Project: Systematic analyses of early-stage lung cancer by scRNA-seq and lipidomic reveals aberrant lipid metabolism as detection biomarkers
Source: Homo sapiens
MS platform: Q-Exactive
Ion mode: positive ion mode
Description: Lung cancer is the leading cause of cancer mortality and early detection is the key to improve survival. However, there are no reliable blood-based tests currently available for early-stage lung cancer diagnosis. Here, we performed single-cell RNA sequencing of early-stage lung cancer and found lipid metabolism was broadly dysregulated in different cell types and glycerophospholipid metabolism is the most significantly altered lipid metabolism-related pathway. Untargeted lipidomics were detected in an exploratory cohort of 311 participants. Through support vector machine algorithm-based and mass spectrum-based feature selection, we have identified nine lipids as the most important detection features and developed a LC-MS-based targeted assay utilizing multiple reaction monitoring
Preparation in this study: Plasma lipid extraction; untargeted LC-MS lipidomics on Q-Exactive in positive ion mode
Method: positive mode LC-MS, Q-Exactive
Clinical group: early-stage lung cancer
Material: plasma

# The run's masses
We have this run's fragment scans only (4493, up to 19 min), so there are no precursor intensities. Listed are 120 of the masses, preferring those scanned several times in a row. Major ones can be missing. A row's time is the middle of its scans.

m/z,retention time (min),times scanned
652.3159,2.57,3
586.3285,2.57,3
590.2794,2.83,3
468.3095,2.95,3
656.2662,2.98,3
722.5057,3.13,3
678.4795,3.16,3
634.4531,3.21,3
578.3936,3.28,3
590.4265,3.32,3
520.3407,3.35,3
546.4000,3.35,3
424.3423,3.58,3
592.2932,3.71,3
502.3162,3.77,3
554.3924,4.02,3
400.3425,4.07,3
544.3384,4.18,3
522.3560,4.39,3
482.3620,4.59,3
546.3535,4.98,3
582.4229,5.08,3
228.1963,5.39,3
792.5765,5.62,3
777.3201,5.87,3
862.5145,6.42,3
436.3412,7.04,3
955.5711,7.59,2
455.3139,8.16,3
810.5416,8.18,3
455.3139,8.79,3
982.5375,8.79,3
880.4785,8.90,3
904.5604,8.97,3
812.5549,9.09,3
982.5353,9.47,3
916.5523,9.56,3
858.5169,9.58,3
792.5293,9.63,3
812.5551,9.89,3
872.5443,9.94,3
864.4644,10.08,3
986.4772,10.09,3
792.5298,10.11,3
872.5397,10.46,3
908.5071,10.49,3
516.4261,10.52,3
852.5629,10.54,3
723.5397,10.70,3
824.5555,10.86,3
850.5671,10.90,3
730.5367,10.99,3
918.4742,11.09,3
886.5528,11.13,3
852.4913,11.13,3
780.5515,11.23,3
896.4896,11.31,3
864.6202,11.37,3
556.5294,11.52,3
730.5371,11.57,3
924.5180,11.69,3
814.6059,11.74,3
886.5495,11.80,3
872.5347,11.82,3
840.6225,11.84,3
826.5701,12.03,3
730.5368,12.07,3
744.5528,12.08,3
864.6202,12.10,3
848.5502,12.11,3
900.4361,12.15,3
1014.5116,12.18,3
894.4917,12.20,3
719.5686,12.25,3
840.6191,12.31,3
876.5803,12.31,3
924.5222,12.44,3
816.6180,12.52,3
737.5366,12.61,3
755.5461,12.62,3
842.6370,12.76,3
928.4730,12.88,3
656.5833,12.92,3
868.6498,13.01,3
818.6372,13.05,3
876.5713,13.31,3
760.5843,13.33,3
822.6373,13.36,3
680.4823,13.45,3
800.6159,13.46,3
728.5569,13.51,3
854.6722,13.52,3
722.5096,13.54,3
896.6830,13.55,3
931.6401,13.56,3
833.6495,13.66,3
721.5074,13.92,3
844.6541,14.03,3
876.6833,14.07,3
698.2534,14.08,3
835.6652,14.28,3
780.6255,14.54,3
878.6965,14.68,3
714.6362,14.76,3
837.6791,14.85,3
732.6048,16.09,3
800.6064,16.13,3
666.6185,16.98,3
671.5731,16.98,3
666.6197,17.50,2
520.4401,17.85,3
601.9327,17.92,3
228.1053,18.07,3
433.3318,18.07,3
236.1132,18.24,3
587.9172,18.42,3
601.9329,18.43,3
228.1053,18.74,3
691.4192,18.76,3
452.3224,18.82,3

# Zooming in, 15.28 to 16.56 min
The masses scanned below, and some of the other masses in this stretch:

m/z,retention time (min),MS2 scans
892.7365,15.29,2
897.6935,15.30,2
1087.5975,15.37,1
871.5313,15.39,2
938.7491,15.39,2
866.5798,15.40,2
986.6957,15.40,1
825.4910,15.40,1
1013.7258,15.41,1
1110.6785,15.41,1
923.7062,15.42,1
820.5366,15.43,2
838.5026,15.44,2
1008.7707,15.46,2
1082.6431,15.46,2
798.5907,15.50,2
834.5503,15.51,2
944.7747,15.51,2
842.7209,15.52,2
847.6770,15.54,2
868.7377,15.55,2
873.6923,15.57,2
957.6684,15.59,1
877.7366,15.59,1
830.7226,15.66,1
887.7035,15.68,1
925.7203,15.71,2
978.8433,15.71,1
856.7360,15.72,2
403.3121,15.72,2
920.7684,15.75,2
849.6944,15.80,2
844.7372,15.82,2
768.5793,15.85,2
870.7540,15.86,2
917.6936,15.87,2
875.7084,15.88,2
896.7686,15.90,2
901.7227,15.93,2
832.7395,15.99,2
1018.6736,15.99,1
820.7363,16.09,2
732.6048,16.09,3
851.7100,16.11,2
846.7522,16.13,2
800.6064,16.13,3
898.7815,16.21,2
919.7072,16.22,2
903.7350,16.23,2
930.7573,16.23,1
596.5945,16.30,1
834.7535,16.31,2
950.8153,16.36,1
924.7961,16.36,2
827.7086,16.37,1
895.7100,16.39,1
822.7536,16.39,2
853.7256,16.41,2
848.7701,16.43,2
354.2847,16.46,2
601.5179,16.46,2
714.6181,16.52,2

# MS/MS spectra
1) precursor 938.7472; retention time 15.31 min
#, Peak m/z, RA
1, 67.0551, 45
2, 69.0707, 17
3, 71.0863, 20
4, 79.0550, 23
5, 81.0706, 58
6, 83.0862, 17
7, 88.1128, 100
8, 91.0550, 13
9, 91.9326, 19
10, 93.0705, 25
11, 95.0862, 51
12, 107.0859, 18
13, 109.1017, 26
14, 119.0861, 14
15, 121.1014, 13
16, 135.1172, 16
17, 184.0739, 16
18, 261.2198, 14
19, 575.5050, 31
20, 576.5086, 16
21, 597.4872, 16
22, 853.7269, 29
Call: Low-mass fragments fit 95.0862 C7H11+, 93.0705 C7H9+, 91.0550 C7H7+, 88.1128 C5H14N+, 83.0862 C6H11+, 81.0706 C6H9+, 79.0550 C6H7+, 71.0863 C5H11+, 69.0707 C5H9+, 67.0551 C5H7+.

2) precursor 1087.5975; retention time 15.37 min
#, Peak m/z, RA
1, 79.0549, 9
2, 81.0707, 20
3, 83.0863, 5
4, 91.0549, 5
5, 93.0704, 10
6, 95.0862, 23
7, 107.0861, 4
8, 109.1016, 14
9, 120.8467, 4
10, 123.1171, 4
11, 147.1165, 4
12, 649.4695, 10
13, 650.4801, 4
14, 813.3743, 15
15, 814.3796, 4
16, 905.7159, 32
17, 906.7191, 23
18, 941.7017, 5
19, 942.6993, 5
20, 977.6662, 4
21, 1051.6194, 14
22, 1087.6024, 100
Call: Precursor loses HCl to 1051.6194. Low-mass fragments fit 95.0862 C7H11+, 91.0549 C7H7+, 83.0863 C6H11+, 81.0707 C6H9+, 79.0549 C6H7+.

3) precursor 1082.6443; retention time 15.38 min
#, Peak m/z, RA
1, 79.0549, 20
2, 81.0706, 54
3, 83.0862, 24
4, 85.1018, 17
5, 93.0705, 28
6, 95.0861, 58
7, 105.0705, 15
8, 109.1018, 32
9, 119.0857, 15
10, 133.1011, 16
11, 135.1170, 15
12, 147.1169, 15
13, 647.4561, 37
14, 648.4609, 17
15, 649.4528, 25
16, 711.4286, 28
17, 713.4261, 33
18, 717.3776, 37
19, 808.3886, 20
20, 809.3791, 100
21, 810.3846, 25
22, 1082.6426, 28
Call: Low-mass fragments fit 93.0705 C7H9+, 85.1018 C6H13+, 83.0862 C6H11+, 81.0706 C6H9+, 79.0549 C6H7+.

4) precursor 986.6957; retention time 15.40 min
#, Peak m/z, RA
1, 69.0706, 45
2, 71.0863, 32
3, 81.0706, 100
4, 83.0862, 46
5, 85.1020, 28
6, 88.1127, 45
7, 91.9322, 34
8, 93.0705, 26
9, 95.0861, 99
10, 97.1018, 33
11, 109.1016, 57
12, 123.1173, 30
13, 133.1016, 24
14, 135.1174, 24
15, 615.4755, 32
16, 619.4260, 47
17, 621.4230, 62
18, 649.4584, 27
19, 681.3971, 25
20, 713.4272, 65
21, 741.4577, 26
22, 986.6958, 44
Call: Low-mass fragments fit 97.1018 C7H13+, 88.1127 C5H14N+, 85.1020 C6H13+, 83.0862 C6H11+, 81.0706 C6H9+, 71.0863 C5H11+, 69.0706 C5H9+.

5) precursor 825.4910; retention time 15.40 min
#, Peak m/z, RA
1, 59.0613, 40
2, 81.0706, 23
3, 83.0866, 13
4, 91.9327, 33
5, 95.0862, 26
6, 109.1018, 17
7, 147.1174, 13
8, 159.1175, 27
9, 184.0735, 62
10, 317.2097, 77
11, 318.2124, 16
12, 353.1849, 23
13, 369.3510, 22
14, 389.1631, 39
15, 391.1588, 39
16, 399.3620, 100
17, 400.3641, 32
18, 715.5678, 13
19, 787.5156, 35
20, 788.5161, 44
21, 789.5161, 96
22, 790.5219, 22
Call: Precursor loses HCl to 789.5161. Low-mass fragments fit 83.0866 C6H11+, 81.0706 C6H9+, 59.0613 C2H7N2+.

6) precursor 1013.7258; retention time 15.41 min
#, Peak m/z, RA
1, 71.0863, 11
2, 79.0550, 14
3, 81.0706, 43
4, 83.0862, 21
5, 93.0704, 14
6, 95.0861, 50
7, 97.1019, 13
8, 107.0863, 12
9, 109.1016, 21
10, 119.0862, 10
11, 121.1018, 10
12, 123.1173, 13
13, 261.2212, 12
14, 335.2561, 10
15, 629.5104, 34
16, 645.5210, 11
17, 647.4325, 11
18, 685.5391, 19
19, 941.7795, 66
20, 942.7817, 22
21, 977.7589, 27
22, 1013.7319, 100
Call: Precursor loses HCl to 977.7589. Low-mass fragments fit 107.0863 C8H11+, 97.1019 C7H13+, 83.0862 C6H11+, 81.0706 C6H9+, 79.0550 C6H7+, 71.0863 C5H11+.

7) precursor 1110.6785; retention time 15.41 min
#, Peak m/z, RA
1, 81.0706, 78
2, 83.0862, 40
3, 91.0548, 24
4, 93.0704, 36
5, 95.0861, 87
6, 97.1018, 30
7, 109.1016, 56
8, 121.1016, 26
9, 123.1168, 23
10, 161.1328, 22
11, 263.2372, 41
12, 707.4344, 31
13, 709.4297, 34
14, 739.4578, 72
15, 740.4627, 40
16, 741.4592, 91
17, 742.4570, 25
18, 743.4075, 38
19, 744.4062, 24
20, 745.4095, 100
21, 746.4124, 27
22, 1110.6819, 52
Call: Low-mass fragments fit 97.1018 C7H13+, 83.0862 C6H11+, 81.0706 C6H9+.

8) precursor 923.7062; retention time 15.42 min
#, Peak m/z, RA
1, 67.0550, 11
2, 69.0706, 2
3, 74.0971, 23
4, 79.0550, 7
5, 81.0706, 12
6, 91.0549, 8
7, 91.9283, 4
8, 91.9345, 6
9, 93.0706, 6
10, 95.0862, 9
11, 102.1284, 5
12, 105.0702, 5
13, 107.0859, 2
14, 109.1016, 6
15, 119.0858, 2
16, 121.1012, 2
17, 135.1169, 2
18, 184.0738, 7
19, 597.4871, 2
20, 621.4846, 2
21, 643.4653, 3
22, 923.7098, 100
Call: Tentative composition C59H96NaO6+. Estimated probability 0.61.
Assigned peaks: 67.0550 C5H7+ | 69.0706 C5H9+ | 79.0550 C6H7+ | 81.0706 C6H9+ | 91.0549 C7H7+ | 93.0706 C7H9+ | 95.0862 C7H11+ | 105.0702 C8H9+ | 107.0859 C8H11+ | 109.1016 C8H13+ | 119.0858 C9H11+ | 121.1012 C9H13+ | 135.1169 C10H15+ | 923.7098 C59H96NaO6+ (precursor)

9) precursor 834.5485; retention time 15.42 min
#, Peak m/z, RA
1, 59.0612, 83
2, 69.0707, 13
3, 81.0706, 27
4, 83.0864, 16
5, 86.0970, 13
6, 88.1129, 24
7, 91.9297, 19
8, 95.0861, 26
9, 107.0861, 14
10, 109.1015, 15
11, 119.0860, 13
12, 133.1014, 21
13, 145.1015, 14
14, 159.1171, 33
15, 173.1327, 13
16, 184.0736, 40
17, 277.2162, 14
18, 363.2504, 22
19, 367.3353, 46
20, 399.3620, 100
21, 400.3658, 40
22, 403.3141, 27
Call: Low-mass fragments fit 88.1129 C5H14N+, 86.0970 C5H12N+, 83.0864 C6H11+, 81.0706 C6H9+, 69.0707 C5H9+, 59.0612 C2H7N2+.

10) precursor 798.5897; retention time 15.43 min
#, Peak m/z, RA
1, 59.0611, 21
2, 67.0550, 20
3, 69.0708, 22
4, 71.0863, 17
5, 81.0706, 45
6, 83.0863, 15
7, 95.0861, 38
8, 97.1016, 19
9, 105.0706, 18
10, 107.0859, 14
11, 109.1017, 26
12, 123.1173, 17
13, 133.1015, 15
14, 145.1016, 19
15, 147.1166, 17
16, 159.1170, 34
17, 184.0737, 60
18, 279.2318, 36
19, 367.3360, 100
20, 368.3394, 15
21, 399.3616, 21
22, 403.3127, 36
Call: Low-mass fragments fit 105.0706 C8H9+, 97.1016 C7H13+, 83.0863 C6H11+, 81.0706 C6H9+, 71.0863 C5H11+, 69.0708 C5H9+, 67.0550 C5H7+, 59.0611 C2H7N2+.

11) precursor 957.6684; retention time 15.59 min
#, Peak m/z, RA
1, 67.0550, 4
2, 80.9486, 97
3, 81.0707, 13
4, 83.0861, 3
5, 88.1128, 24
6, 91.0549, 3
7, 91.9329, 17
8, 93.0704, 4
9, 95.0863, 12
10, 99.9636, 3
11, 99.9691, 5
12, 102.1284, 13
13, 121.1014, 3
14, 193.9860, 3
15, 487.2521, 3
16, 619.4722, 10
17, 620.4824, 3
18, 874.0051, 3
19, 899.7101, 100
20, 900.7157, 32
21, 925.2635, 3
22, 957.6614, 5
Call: Low-mass fragments fit 102.1284 C6H16N+, 95.0863 C7H11+, 88.1128 C5H14N+, 81.0707 C6H9+.

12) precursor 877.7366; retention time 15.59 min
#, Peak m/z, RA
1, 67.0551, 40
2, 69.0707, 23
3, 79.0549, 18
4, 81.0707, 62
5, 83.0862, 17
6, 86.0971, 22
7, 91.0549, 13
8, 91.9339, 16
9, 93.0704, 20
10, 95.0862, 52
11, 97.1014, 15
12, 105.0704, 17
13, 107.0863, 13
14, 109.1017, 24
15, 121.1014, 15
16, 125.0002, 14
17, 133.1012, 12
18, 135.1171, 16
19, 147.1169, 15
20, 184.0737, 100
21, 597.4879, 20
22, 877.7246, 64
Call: Low-mass fragments fit 107.0863 C8H11+, 97.1014 C7H13+, 95.0862 C7H11+, 91.0549 C7H7+, 86.0971 C5H12N+, 83.0862 C6H11+, 81.0707 C6H9+, 79.0549 C6H7+, 69.0707 C5H9+, 67.0551 C5H7+.

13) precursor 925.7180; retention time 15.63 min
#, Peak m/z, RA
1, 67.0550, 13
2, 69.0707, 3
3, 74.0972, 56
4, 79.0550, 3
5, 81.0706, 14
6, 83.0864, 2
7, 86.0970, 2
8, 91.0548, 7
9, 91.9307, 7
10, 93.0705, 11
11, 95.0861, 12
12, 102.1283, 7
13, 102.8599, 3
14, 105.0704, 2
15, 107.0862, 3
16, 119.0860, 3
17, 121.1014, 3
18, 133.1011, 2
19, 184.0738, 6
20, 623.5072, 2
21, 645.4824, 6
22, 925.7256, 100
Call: The ion is C59H98NaO6+.

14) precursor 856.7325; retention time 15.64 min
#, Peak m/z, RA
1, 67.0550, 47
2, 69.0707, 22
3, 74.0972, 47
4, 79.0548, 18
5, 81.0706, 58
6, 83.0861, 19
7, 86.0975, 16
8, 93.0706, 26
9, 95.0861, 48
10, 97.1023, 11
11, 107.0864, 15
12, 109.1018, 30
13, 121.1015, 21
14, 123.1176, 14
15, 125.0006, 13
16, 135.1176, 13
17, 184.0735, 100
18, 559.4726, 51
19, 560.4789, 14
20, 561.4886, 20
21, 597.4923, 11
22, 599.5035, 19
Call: Low-mass fragments fit 107.0864 C8H11+, 97.1023 C7H13+, 93.0706 C7H9+, 86.0975 C5H12N+, 83.0861 C6H11+, 81.0706 C6H9+, 79.0548 C6H7+, 74.0972 C4H12N+, 69.0707 C5H9+, 67.0550 C5H7+.

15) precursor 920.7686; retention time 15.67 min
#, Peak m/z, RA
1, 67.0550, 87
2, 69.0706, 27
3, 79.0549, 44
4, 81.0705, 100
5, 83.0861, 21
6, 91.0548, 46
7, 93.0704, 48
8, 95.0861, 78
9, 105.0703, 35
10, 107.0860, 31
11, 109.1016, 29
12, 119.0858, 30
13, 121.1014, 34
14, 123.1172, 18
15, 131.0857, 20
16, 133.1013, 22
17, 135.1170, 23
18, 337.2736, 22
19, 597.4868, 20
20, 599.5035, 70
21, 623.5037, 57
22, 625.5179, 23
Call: Level 3: TG 56:8 | C59H98O6 | [M+NH4]+.
Assigned peaks: 67.0550 C5H7+ | 69.0706 C5H9+ | 79.0549 C6H7+ | 81.0705 C6H9+ | 83.0861 C6H11+ | 91.0548 C7H7+ | 93.0704 C7H9+ | 95.0861 C7H11+ | 105.0703 C8H9+ | 107.0860 C8H11+ | 109.1016 C8H13+ | 119.0858 C9H11+ | 121.1014 C9H13+ | 123.1172 C9H15+ | 131.0857 C10H11+ | 133.1013 C10H13+ | 135.1170 C10H15+ | 337.2736 C21H37O3+ | 597.4868 C39H65O4+ | 599.5035 C39H67O4+ | 623.5037 C41H67O4+ | 625.5179 C41H69O4+

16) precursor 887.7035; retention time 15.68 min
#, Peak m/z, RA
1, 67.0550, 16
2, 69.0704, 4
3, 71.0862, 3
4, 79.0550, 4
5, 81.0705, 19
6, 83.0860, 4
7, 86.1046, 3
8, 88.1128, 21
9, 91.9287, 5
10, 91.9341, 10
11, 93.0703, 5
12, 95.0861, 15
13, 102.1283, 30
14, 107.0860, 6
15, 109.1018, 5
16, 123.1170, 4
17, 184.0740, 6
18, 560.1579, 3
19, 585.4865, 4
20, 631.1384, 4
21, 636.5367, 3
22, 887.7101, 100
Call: Tentative composition C56H96NaO6+. This ion alone may not settle the call. Estimated probability 0.82.
Assigned peaks: 67.0550 C5H7+ | 69.0704 C5H9+ | 71.0862 C5H11+ | 79.0550 C6H7+ | 81.0705 C6H9+ | 83.0860 C6H11+ | 93.0703 C7H9+ | 95.0861 C7H11+ | 107.0860 C8H11+ | 109.1018 C8H13+ | 123.1170 C9H15+ | 887.7101 C56H96NaO6+ (precursor)

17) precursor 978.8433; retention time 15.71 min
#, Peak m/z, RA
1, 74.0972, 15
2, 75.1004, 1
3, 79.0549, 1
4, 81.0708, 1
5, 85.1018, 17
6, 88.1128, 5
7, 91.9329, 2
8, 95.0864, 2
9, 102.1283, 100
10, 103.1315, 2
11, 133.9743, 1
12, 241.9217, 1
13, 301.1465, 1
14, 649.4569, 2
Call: Tentative composition C63H112NO6+. Estimated probability 0.64.
Assigned peaks: 85.1018 C6H13+

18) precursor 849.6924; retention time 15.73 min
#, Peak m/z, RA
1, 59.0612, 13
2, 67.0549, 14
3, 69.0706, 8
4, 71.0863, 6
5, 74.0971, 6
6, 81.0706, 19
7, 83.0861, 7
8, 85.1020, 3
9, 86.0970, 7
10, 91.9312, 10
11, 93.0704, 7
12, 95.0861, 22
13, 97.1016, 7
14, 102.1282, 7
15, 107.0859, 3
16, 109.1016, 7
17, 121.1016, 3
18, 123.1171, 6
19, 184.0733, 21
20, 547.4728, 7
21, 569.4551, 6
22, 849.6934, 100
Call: Low-mass fragments fit 102.1282 C6H16N+, 97.1016 C7H13+, 86.0970 C5H12N+, 85.1020 C6H13+, 83.0861 C6H11+, 81.0706 C6H9+, 74.0971 C4H12N+, 71.0863 C5H11+, 69.0706 C5H9+, 67.0549 C5H7+, 59.0612 C2H7N2+.

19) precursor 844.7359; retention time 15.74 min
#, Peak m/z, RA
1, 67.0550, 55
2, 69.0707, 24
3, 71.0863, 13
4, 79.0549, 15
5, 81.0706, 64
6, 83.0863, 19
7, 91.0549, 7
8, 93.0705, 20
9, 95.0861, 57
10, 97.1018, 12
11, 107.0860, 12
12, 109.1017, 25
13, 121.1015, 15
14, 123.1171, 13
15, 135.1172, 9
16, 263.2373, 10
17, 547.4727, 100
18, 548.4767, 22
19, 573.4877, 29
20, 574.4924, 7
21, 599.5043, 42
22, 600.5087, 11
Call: [M+NH4]+ of TG 50:4, C53H94O6 (rule-based lipid annotation).
Assigned peaks: 67.0550 C5H7+ | 69.0707 C5H9+ | 71.0863 C5H11+ | 79.0549 C6H7+ | 81.0706 C6H9+ | 83.0863 C6H11+ | 91.0549 C7H7+ | 93.0705 C7H9+ | 95.0861 C7H11+ | 97.1018 C7H13+ | 107.0860 C8H11+ | 109.1017 C8H13+ | 121.1015 C9H13+ | 123.1171 C9H15+ | 135.1172 C10H15+ | 263.2373 C18H31O+ | 547.4727 C35H63O4+ | 573.4877 C37H65O4+ | 599.5043 C39H67O4+

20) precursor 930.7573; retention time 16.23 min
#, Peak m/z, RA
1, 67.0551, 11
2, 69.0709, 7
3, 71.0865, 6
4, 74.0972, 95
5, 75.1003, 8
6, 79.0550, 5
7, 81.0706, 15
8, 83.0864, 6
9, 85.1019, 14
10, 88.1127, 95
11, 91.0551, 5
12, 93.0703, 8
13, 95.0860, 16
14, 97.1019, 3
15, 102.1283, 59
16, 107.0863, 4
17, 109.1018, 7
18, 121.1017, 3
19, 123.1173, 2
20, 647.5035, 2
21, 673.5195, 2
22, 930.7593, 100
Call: Tentative composition C59H102NaO6+. The selected precursor is its M+1 isotope peak.

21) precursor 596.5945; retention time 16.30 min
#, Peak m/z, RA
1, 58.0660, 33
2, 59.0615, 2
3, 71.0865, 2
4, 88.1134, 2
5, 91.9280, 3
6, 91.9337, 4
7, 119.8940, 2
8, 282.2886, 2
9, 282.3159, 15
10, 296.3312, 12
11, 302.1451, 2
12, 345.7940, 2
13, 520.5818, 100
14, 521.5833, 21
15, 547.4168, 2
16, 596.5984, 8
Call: Tentative composition C38H78NO3+. Estimated probability 0.67.
Assigned peaks: 58.0660 C3H8N+ | 282.3159 C19H40N+ | 296.3312 C20H42N+ | 520.5818 C36H74N+ (loss of C2H4O3) | 596.5984 C38H78NO3+ (precursor)

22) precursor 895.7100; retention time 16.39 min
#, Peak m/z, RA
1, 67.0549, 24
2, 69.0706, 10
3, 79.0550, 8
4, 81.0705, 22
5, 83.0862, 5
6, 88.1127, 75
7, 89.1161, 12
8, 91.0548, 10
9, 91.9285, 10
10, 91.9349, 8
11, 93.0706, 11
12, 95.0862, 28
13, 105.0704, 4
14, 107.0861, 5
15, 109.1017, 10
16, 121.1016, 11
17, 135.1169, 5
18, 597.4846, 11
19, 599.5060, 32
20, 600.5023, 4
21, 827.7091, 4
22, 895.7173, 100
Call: Low-mass fragments fit 95.0862 C7H11+, 93.0706 C7H9+, 88.1127 C5H14N+, 83.0862 C6H11+, 81.0705 C6H9+, 79.0550 C6H7+, 69.0706 C5H9+, 67.0549 C5H7+.

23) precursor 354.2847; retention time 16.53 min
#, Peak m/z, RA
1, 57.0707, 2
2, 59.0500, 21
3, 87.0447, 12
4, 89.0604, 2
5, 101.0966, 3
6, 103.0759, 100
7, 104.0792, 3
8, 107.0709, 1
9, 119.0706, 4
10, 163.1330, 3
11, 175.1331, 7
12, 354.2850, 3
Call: Likely formula C17H36O6 ([M+NH4]+, ion C17H40NO6+). Estimated probability 0.95.
Assigned peaks: 59.0500 C3H7O+ | 87.0447 C4H7O2+ | 103.0759 C5H11O2+ | 175.1331 C9H19O3+ | 354.2850 C17H40NO6+ (precursor)
Structure candidates for C17H36O6 [M+NH4]+, most likely first: CCCCOCCOCCOCOCCOCCOCCCC 0.42 | other 0.58

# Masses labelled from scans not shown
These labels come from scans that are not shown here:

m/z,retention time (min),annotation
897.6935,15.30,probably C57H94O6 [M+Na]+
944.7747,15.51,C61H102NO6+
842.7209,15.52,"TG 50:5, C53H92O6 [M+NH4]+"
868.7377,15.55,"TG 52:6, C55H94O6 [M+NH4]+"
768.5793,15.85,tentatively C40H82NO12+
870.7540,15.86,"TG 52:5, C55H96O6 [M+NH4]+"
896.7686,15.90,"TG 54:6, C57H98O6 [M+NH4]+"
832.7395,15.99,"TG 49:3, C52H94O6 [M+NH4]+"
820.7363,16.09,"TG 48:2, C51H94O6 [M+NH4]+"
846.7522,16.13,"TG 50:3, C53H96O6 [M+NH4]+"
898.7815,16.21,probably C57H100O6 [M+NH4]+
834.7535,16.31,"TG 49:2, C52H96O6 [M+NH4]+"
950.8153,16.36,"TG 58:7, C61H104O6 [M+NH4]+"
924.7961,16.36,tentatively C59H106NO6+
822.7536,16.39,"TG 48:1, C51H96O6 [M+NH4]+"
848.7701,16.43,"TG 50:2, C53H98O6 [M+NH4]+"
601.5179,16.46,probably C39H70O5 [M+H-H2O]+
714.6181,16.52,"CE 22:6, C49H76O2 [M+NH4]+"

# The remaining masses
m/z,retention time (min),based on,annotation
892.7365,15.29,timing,probably [M+NH4]+ of the molecule that gives 897.6935 (C57H94O6)
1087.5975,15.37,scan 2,unassigned
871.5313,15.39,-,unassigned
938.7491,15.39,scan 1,unassigned
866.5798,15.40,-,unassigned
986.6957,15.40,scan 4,unassigned
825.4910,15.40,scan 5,unassigned
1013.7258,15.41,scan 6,unassigned
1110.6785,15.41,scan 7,unassigned
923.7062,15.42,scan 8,tentatively C59H96NaO6+
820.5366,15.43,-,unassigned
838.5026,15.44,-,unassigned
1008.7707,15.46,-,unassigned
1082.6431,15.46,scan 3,unassigned
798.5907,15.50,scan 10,unassigned
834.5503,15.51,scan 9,unassigned
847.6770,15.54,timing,probably [M+Na]+ of the molecule that gives 842.7209 (TG 50:5)
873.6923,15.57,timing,probably [M+Na]+ of the molecule that gives 868.7377 (TG 52:6)
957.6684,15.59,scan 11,unassigned
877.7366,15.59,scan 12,unassigned
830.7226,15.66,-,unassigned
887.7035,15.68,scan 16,tentatively C56H96NaO6+
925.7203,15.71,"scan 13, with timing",probably [M+Na]+ of the molecule that gives 920.7684 (TG 56:8)
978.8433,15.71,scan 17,tentatively C63H112NO6+
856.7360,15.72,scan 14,unassigned
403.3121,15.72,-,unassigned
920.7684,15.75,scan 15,"TG 56:8, C59H98O6 [M+NH4]+"
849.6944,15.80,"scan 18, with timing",probably [M+Na]+ of the molecule that gives 844.7372 (TG 50:4)
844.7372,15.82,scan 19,"TG 50:4, C53H94O6 [M+NH4]+"
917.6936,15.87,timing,probably [M+K]+ of the molecule that gives 896.7686 (TG 54:6)
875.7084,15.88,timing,probably [M+Na]+ of the molecule that gives 870.7540 (TG 52:5)
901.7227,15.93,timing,probably [M+Na]+ of the molecule that gives 896.7686 (TG 54:6)
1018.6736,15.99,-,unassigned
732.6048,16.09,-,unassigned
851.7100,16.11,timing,probably [M+Na]+ of the molecule that gives 846.7522 (TG 50:3)
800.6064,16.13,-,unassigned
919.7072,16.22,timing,probably [M+K]+ of the molecule that gives 898.7815 (C57H100O6)
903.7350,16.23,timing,probably [M+Na]+ of the molecule that gives 898.7815 (C57H100O6)
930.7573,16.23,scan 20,perhaps an isotope peak of C59H102NaO6+
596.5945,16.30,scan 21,tentatively C38H78NO3+
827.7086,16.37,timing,probably [M+Na]+ of the molecule that gives 822.7536 (TG 48:1)
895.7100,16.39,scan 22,unassigned
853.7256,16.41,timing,probably [M+Na]+ of the molecule that gives 848.7701 (TG 50:2)
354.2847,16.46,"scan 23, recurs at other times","probably C17H36O6 [M+NH4]+ (perhaps background, or a peak's tail)"

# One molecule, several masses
- At 15.30 min, 2 masses probably come from one molecule, C57H94O6: 897.6935 [M+Na]+ and 892.7365 [M+NH4]+.
- At 15.52 min, 2 masses probably come from one molecule, TG 50:5 (C53H92O6): 842.7209 [M+NH4]+ and 847.6770 [M+Na]+.
- At 15.55 min, 2 masses probably come from one molecule, TG 52:6 (C55H94O6): 868.7377 [M+NH4]+ and 873.6923 [M+Na]+.
- At 15.75 min, 2 masses probably come from one molecule, TG 56:8 (C59H98O6): 920.7684 [M+NH4]+ and 925.7203 [M+Na]+.
- At 15.82 min, 2 masses probably come from one molecule, TG 50:4 (C53H94O6): 844.7372 [M+NH4]+ and 849.6944 [M+Na]+.
- At 15.86 min, 2 masses probably come from one molecule, TG 52:5 (C55H96O6): 870.7540 [M+NH4]+ and 875.7084 [M+Na]+.
- At 15.90 min, 3 masses probably come from one molecule, TG 54:6 (C57H98O6): 896.7686 [M+NH4]+, 901.7227 [M+Na]+ and 917.6936 [M+K]+.
- At 16.13 min, 2 masses probably come from one molecule, TG 50:3 (C53H96O6): 846.7522 [M+NH4]+ and 851.7100 [M+Na]+.
- At 16.21 min, 3 masses probably come from one molecule, C57H100O6: 898.7815 [M+NH4]+, 903.7350 [M+Na]+ and 919.7072 [M+K]+.
- At 16.39 min, 2 masses probably come from one molecule, TG 48:1 (C51H96O6): 822.7536 [M+NH4]+ and 827.7086 [M+Na]+.
- At 16.43 min, 2 masses probably come from one molecule, TG 50:2 (C53H98O6): 848.7701 [M+NH4]+ and 853.7256 [M+Na]+.